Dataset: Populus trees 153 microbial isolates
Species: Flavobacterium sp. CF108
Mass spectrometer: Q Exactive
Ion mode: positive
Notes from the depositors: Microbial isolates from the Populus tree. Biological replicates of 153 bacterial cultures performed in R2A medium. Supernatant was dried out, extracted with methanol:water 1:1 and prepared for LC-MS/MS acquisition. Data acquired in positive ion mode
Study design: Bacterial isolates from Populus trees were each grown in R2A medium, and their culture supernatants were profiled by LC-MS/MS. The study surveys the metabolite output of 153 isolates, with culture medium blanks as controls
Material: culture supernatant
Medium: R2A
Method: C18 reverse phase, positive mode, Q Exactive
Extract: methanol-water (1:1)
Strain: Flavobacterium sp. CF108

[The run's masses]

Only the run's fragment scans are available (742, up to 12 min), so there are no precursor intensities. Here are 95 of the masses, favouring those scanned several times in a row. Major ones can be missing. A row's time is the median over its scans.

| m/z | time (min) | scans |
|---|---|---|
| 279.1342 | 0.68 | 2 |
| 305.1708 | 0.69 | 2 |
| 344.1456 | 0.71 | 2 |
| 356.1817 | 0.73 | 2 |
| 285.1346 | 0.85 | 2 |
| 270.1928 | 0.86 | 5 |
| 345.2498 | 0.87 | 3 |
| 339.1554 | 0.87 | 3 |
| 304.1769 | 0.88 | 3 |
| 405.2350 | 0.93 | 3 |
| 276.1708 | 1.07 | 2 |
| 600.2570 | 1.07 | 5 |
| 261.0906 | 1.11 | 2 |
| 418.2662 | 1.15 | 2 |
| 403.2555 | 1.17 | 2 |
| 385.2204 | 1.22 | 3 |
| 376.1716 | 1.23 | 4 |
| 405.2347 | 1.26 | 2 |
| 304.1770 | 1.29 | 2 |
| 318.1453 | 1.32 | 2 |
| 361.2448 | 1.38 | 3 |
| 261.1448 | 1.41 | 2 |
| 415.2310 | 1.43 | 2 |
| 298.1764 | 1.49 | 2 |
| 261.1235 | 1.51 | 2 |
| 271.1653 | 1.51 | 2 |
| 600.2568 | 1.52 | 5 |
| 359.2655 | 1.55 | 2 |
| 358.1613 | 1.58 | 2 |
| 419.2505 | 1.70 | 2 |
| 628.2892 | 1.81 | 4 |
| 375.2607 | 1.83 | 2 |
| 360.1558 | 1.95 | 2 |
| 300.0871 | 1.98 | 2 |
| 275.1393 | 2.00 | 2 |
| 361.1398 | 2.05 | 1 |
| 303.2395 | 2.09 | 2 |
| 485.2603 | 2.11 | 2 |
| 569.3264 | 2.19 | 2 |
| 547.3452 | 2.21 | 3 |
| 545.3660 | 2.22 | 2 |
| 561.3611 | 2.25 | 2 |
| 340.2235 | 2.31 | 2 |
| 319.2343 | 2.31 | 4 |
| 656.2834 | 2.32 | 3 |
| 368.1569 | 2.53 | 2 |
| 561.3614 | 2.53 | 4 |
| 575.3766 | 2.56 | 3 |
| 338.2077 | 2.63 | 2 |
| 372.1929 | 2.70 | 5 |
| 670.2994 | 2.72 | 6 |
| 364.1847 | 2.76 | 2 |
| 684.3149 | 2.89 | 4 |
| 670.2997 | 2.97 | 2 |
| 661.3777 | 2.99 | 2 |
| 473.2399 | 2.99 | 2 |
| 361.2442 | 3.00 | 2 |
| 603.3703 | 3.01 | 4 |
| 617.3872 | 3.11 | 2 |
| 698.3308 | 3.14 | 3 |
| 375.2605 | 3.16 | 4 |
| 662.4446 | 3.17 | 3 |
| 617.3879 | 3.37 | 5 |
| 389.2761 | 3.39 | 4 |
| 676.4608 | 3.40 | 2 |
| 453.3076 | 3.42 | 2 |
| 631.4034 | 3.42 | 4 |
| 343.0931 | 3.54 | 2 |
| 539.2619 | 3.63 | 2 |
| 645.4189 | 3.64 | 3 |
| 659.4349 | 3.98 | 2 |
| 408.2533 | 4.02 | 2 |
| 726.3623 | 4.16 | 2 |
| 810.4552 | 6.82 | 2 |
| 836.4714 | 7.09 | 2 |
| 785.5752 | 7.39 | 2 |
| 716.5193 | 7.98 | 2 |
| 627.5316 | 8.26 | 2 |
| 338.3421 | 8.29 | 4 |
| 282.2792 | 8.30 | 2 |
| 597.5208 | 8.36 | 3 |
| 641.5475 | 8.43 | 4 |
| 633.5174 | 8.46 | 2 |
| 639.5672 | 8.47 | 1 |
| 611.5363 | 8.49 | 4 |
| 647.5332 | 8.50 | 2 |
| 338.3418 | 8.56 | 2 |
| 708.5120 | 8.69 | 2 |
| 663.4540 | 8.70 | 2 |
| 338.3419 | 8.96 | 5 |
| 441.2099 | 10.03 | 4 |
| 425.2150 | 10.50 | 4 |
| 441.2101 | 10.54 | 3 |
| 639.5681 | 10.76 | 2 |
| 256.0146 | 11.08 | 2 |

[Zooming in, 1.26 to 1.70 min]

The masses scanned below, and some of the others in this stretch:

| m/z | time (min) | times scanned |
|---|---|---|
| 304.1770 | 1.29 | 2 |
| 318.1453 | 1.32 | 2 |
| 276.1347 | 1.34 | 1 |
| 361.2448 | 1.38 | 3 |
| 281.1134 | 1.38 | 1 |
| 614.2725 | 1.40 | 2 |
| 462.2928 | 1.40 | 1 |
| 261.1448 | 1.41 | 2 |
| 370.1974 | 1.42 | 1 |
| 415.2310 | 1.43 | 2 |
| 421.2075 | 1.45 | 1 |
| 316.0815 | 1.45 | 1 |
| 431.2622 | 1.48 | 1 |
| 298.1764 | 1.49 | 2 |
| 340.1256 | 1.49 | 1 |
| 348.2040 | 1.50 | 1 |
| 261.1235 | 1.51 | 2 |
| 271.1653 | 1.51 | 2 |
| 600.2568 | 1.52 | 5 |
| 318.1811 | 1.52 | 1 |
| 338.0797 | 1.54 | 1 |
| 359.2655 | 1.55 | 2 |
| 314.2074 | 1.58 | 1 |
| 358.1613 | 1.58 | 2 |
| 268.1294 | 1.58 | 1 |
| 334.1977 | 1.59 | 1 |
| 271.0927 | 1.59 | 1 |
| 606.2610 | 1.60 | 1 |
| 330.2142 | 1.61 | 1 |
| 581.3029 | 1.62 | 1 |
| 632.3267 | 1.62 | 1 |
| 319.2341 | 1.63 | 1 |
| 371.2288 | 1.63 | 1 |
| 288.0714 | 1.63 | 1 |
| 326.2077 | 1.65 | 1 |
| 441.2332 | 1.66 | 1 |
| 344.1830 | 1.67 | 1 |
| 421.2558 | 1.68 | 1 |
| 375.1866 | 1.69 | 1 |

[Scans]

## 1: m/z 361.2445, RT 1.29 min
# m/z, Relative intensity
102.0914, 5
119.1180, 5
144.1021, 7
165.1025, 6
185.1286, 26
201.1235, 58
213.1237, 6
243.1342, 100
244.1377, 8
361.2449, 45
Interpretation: Tentatively CC(=O)N(O)CCCCCNC(=O)CCC(=O)N(O)CCCCCN (C16H32N4O5, [M+H]+). Confidence 0.62. Likely class: Fatty Acyls.
Assigned peaks: 361.2449 = precursor; 243.1342 = C11H19N2O4+; 213.1237 = C10H17N2O3+; 201.1235 = C9H17N2O3+; 185.1286 = C9H17N2O2+; 165.1025 = C9H13N2O+; 144.1021 = C7H14NO2+; 119.1180 = C5H15N2O+; 102.0914 = C5H12NO+
Ranked candidates for C16H32N4O5 [M+H]+: CC(=O)N(O)CCCCCNC(=O)CCC(=O)N(O)CCCCCN: 62%; none of these: 38%

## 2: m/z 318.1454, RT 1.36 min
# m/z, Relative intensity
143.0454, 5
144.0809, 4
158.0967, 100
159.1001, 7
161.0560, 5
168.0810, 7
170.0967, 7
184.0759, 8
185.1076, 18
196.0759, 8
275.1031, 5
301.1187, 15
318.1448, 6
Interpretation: Likely formula C16H19N3O4 ([M+H]+, ion C16H20N3O4+). Confidence 1.00. Likely class: Harmala alkaloids.
Assigned peaks: 318.1448 = precursor; 301.1187 = C16H17N2O4+; 275.1031 = C14H15N2O4+; 196.0759 = C13H10NO+; 185.1076 = C12H13N2+; 184.0759 = C12H10NO+; 170.0967 = C12H12N+; 168.0810 = C12H10N+; 161.0560 = C5H9N2O4+; 158.0967 = C11H12N+; 144.0809 = C10H10N+; 143.0454 = C5H7N2O3+
Ranked candidates for C16H19N3O4 [M+H]+: CC1NC(C(=O)NC(CO)C(=O)O)Cc2c1[nH]c1ccccc21 (in silico): 14%; none of these: 86%

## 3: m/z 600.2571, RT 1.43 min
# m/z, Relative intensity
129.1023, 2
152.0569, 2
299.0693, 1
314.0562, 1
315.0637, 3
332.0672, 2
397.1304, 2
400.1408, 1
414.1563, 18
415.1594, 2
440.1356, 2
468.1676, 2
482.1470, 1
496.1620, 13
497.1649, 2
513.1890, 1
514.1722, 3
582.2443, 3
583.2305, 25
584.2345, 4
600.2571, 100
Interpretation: Losses from the precursor: NH3 to 583.2305. Ranked ion formulas (unconfirmed): C28H35FN7O7+, score 0.65; C31H34N7O6+, score 0.35. The first would be C28H34FN7O7 as [M+H]+. Under C28H35FN7O7+: fragment formulas: 583.2305 C28H32FN6O7+, 514.1722 C24H25FN5O7+, 513.1890 C24H26FN6O6+, 496.1620 C24H23FN5O6+, 482.1470 C23H21FN5O6+, 440.1356 C21H19FN5O5+, 400.1408 C19H19FN5O4+, 397.1304 C20H18FN4O4+, 299.0693 C13H8FN6O2+, 152.0569 C5H6N5O+, 129.1023 C6H13N2O+. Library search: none.

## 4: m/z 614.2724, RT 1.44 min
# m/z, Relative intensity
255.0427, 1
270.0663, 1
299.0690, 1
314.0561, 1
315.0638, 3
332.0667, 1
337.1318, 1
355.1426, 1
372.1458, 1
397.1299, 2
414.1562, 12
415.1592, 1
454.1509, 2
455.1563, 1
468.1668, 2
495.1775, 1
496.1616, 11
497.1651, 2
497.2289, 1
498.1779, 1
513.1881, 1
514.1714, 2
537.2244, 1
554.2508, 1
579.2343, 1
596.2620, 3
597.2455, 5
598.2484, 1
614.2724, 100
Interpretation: Losses from the precursor: NH3 to 597.2455, H2O to 596.2620. No formula scored well. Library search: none.

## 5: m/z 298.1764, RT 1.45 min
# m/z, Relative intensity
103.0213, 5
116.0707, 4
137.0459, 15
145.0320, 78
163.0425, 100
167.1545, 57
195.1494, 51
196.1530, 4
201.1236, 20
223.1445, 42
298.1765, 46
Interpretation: Ion formula probably C14H24N3O4+. A better scan would help confirm this. Confidence 0.74.
Assigned peaks: 298.1765 = precursor; 223.1445 = C12H19N2O2+; 201.1236 = C9H17N2O3+; 195.1494 = C11H19N2O+; 167.1545 = C10H19N2+; 116.0707 = C5H10NO2+

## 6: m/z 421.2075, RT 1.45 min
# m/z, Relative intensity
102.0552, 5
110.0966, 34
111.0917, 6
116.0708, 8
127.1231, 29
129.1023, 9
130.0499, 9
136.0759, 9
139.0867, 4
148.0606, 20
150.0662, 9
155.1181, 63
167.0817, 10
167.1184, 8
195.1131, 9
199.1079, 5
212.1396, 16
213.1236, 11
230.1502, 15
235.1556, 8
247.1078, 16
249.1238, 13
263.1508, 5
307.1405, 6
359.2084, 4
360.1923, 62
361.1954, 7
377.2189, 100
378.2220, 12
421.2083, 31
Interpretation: Losses from the precursor: CO2 to 377.2189. Fragments with one fitting formula: 167.1184 C9H15N2O+, 167.0817 C8H11N2O2+, 155.1181 C8H15N2O+, 148.0606 C5H10NO4+, 136.0759 C8H10NO+, 130.0499 C5H8NO3+, 129.1023 C6H13N2O+, 127.1231 C7H15N2+, 116.0708 C5H10NO2+, 111.0917 C6H11N2+, 110.0966 C7H12N+. No formula scored well. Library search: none.

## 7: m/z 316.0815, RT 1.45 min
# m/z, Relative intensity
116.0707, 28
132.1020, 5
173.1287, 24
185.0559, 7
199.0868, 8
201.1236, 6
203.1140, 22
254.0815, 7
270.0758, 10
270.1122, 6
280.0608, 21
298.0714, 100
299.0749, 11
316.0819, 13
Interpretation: Likely formula C16H13NO6 ([M+H]+, ion C16H14NO6+). Confidence 0.77.
Assigned peaks: 316.0819 = precursor; 298.0714 = C16H12NO5+; 280.0608 = C16H10NO4+; 270.0758 = C15H12NO4+; 254.0815 = C15H12NO3+

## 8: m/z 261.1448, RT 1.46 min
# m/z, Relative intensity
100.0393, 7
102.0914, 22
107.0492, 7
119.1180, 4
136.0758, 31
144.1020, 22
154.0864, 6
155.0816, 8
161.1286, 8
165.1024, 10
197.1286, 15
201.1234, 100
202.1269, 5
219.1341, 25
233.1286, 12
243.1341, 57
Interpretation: The ion is C11H21N2O5+. Confidence 1.00. Likely class: Fatty Acyls.
Assigned peaks: 243.1341 = C11H19N2O4+; 219.1341 = C9H19N2O4+; 201.1234 = C9H17N2O3+; 197.1286 = C10H17N2O2+; 165.1024 = C9H13N2O+; 161.1286 = C7H17N2O2+; 155.0816 = C7H11N2O2+; 154.0864 = C8H12NO2+; 144.1020 = C7H14NO2+; 136.0758 = C8H10NO+; 119.1180 = C5H15N2O+; 107.0492 = C7H7O+; 102.0914 = C5H12NO+; 100.0393 = C4H6NO2+

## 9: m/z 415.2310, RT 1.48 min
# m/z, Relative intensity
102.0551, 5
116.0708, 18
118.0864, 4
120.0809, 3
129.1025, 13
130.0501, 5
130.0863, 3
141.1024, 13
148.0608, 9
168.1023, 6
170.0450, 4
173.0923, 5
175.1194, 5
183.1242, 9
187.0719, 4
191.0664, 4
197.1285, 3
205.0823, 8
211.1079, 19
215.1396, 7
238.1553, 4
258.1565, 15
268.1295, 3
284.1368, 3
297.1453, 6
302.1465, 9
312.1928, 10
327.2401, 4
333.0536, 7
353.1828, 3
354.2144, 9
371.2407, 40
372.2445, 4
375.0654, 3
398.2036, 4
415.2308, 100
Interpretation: Losses from the precursor: CO2 to 371.2407. Fragments with one fitting formula: 173.0923 C7H13N2O3+, 170.0450 C7H8NO4+, 168.1023 C9H14NO2+, 148.0608 C5H10NO4+, 141.1024 C7H13N2O+, 130.0863 C6H12NO2+, 130.0501 C5H8NO3+, 129.1025 C6H13N2O+, 120.0809 C8H10N+, 118.0864 C5H12NO2+, 116.0708 C5H10NO2+, 102.0551 C4H8NO2+. Ranked ion formulas (unconfirmed): C17H31N6O6+, score 0.50. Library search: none.

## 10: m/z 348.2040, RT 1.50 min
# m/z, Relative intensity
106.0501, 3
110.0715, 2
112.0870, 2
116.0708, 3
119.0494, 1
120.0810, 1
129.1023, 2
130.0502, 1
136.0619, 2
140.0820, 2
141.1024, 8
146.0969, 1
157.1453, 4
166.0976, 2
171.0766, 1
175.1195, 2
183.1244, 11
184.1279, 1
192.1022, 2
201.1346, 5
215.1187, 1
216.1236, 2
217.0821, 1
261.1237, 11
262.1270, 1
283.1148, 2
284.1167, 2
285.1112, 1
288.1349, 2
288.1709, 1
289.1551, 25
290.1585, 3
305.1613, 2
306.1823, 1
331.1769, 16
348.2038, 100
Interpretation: Losses from the precursor: NH3 to 331.1769. Ranked ion formulas (unconfirmed): C17H26N5O3+, score 0.68. The first would be C17H25N5O3 as [M+H]+. Under C17H26N5O3+: fragments: 331.1769 C17H23N4O3+, 306.1823 C16H24N3O3+, 305.1613 C15H21N4O3+, 289.1551 C16H21N2O3+, 288.1709 C16H22N3O2+, 288.1349 C15H18N3O3+, 261.1237 C14H17N2O3+, 216.1236 C11H14N5+, 215.1187 C13H15N2O+, 201.1346 C8H17N4O2+, 192.1022 C11H14NO2+, 183.1244 C8H15N4O+, 175.1195 C6H15N4O2+, 171.0766 C7H11N2O3+, 166.0976 C8H12N3O+, 157.1453 C7H17N4+, 146.0969 C10H12N+, 141.1024 C7H13N2O+, 140.0820 C6H10N3O+, 136.0619 C5H6N5+, 130.0502 C5H8NO3+, 129.1023 C6H13N2O+, 120.0810 C8H10N+, 119.0494 C8H7O+, 116.0708 C5H10NO2+, 112.0870 C5H10N3+, 110.0715 C5H8N3+, 106.0501 C3H8NO3+. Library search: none.

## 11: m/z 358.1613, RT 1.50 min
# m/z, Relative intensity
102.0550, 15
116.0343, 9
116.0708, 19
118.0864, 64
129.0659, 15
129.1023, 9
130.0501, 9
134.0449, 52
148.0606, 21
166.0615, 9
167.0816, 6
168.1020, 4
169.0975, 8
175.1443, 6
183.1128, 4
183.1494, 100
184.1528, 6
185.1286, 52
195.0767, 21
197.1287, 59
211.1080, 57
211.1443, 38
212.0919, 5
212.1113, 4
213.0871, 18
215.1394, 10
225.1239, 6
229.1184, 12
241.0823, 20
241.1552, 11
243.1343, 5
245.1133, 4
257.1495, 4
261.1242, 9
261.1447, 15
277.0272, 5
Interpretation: Likely formula C15H23N3O7 ([M+H]+, ion C15H24N3O7+). A better scan would help confirm this. Confidence 0.77.
Assigned peaks: 261.1447 = C11H21N2O5+; 261.1242 = C14H17N2O3+; 257.1495 = C12H21N2O4+; 245.1133 = C10H17N2O5+; 243.1343 = C11H19N2O4+; 241.1552 = C12H21N2O3+; 241.0823 = C10H13N2O5+; 229.1184 = C10H17N2O4+; 225.1239 = C11H17N2O3+; 215.1394 = C10H19N2O3+; 213.0871 = C9H13N2O4+; 212.0919 = C10H14NO4+; 211.1443 = C11H19N2O2+; 211.1080 = C10H15N2O3+; 197.1287 = C10H17N2O2+; 195.0767 = C9H11N2O3+; 185.1286 = C9H17N2O2+; 183.1494 = C10H19N2O+; 183.1128 = C9H15N2O2+; 175.1443 = C8H19N2O2+; 169.0975 = C8H13N2O2+; 168.1020 = C9H14NO2+; 167.0816 = C8H11N2O2+; 166.0615 = C7H8N3O2+; 148.0606 = C5H10NO4+; 134.0449 = C4H8NO4+; 130.0501 = C5H8NO3+; 129.1023 = C6H13N2O+; 129.0659 = C5H9N2O2+; 118.0864 = C5H12NO2+; 116.0708 = C5H10NO2+; 116.0343 = C4H6NO3+; 102.0550 = C4H8NO2+

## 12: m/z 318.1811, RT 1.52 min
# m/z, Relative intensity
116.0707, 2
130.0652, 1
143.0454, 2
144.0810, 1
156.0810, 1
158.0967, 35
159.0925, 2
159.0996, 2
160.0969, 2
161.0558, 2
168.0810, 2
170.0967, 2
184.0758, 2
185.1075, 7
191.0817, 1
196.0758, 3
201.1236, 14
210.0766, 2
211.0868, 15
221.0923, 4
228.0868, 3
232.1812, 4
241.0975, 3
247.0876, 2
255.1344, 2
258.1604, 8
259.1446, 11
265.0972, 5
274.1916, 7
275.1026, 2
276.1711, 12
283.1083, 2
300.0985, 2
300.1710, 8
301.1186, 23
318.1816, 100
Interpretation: Ion formula probably C17H24N3O3+. Confidence 0.51.
Assigned peaks: 318.1816 = precursor; 300.1710 = C17H22N3O2+; 276.1711 = C15H22N3O2+; 274.1916 = C16H24N3O+; 259.1446 = C15H19N2O2+; 258.1604 = C15H20N3O+; 241.0975 = C14H13N2O2+; 232.1812 = C14H22N3+; 221.0923 = C11H13N2O3+; 201.1236 = C9H17N2O3+; 191.0817 = C10H11N2O2+; 185.1075 = C12H13N2+; 184.0758 = C12H10NO+; 170.0967 = C12H12N+; 168.0810 = C12H10N+; 160.0969 = C7H14NO3+; 159.0925 = C10H11N2+; 158.0967 = C11H12N+; 156.0810 = C11H10N+; 144.0810 = C10H10N+; 143.0454 = C5H7N2O3+; 130.0652 = C9H8N+; 116.0707 = C5H10NO2+

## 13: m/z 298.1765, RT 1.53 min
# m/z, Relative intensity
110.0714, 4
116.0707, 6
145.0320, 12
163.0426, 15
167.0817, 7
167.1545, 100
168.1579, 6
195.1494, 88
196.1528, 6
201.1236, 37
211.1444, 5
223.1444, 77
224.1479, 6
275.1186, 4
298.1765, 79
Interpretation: Ion formula probably C14H24N3O4+. Confidence 0.52.
Assigned peaks: 298.1765 = precursor; 223.1444 = C12H19N2O2+; 211.1444 = C11H19N2O2+; 201.1236 = C9H17N2O3+; 195.1494 = C11H19N2O+; 167.1545 = C10H19N2+; 167.0817 = C8H11N2O2+; 116.0707 = C5H10NO2+; 110.0714 = C5H8N3+

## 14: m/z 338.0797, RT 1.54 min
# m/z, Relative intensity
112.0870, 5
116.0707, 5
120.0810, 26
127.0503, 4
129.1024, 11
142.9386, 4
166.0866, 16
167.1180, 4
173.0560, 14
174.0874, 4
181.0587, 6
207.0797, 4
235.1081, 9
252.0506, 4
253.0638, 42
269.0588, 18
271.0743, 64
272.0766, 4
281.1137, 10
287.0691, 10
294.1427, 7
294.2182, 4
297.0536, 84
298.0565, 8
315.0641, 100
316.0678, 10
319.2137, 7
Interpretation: Fragments with one fitting formula: 173.0560 C6H9N2O4+, 166.0866 C9H12NO2+, 129.1024 C6H13N2O+, 120.0810 C8H10N+, 116.0707 C5H10NO2+, 112.0870 C5H10N3+. Commonly read as 120.0810 (phenylalanine immonium), though other structures fit. No formula scored well. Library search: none.

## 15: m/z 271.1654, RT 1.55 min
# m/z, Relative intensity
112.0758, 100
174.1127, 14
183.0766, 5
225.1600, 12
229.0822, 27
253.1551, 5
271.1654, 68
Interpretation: Likely formula C13H22N2O4 ([M+H]+, ion C13H23N2O4+). Confidence 0.99. Likely class: Carboxylic acids and derivatives.
Assigned peaks: 271.1654 = precursor; 253.1551 = C13H21N2O3+; 225.1600 = C12H21N2O2+; 183.0766 = C8H11N2O3+; 174.1127 = C8H16NO3+; 112.0758 = C6H10NO+

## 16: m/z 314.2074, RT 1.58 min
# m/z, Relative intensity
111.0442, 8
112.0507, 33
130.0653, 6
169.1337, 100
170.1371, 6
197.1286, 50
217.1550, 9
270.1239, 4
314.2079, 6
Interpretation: [M+H]+ of C15H27N3O4; probably Pro-Val-Val, CC(C)C(NC(=O)C(NC(=O)C1CCCN1)C(C)C)C(=O)O or a near isomer. Confidence 0.76. Likely class: Polypeptides.
Assigned peaks: 314.2079 = precursor; 217.1550 = C10H21N2O3+; 197.1286 = C10H17N2O2+; 169.1337 = C9H17N2O+; 130.0653 = C9H8N+; 112.0507 = C4H6N3O+; 111.0442 = C6H7O2+

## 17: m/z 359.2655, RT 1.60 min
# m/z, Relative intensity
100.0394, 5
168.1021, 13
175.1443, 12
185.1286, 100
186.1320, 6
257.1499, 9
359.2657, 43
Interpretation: Ion formula probably C17H35N4O4+. Confidence 0.53.
Assigned peaks: 359.2657 = precursor; 257.1499 = C12H21N2O4+; 185.1286 = C9H17N2O2+; 175.1443 = C8H19N2O2+; 168.1021 = C9H14NO2+; 100.0394 = C4H6NO2+

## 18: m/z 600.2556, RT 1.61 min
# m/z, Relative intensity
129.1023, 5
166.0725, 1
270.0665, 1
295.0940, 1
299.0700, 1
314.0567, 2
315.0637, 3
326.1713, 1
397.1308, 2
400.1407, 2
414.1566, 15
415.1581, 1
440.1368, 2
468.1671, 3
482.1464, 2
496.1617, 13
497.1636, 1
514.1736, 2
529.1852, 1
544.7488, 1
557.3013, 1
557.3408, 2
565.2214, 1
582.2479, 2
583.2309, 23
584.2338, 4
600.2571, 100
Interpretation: Formula only (level 4): C29H35F2N7O3S, [M+H]+.
Assigned peaks: 600.2571 = precursor; 583.2309 = C29H33F2N6O3S+; 582.2479 = C29H34F2N7O2S+; 565.2214 = C29H31F2N6O2S+; 514.1736 = C25H26F2N5O3S+; 496.1617 = C25H24F2N5O2S+; 482.1464 = C24H22F2N5O2S+; 166.0725 = C6H8N5O+; 129.1023 = C6H13N2O+

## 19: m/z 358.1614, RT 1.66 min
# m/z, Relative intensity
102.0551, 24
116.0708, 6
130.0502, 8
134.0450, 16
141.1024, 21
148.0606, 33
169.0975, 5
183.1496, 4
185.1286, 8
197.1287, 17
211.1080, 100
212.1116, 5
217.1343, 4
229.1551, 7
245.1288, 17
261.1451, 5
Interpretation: Likely formula C15H23N3O7 ([M+H]+, ion C15H24N3O7+). Confidence 0.83.
Assigned peaks: 261.1451 = C11H21N2O5+; 245.1288 = C14H17N2O2+; 229.1551 = C11H21N2O3+; 217.1343 = C13H17N2O+; 211.1080 = C10H15N2O3+; 197.1287 = C10H17N2O2+; 185.1286 = C9H17N2O2+; 183.1496 = C10H19N2O+; 169.0975 = C8H13N2O2+; 148.0606 = C5H10NO4+; 141.1024 = C7H13N2O+; 134.0450 = C4H8NO4+; 130.0502 = C5H8NO3+; 116.0708 = C5H10NO2+; 102.0551 = C4H8NO2+

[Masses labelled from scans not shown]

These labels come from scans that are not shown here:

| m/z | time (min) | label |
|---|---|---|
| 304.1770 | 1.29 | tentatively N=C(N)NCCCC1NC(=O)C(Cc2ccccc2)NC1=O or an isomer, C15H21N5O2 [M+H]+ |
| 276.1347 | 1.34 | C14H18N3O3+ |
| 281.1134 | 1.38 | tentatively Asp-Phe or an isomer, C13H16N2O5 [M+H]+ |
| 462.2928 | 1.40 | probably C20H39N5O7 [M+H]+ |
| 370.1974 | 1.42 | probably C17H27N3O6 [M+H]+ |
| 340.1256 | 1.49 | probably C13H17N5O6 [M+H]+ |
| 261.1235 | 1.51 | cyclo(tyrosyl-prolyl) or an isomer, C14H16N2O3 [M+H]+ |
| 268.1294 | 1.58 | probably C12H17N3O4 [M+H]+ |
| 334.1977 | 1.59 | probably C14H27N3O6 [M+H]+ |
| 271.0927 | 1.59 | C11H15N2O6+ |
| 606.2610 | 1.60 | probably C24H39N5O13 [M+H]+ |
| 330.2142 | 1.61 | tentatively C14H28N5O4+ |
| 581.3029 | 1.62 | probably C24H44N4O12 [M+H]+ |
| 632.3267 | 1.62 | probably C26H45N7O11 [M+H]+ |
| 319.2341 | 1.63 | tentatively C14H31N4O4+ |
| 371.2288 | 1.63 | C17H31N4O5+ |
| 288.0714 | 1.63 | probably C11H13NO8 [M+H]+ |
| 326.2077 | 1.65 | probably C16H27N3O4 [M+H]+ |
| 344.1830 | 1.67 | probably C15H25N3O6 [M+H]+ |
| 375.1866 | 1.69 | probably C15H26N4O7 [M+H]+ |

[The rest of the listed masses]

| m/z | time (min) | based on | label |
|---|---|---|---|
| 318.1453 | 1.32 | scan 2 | probably C16H19N3O4 [M+H]+ |
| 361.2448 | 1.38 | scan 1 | tentatively CC(=O)N(O)CCCCCNC(=O)CCC(=O)N(O)CCCCCN, C16H32N4O5 [M+H]+ |
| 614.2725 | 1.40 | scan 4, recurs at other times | not assigned (perhaps background, or a peak's tail) |
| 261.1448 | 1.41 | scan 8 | C11H21N2O5+ |
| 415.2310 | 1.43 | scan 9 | not assigned |
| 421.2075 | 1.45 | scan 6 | not assigned |
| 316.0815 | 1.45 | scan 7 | probably C16H13NO6 [M+H]+ |
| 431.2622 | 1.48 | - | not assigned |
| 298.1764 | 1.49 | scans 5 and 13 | tentatively C14H24N3O4+ |
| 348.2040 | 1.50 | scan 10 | not assigned |
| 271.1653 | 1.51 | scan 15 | probably C13H22N2O4 [M+H]+ |
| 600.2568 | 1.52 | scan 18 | probably C29H35F2N7O3S [M+H]+ |
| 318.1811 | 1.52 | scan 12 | tentatively C17H24N3O3+ |
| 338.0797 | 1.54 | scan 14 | not assigned |
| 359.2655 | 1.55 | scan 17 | tentatively C17H35N4O4+ |
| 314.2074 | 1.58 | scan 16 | likely Pro-Val-Val or an isomer, C15H27N3O4 [M+H]+ |
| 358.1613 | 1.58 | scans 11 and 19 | probably C15H23N3O7 [M+H]+ |
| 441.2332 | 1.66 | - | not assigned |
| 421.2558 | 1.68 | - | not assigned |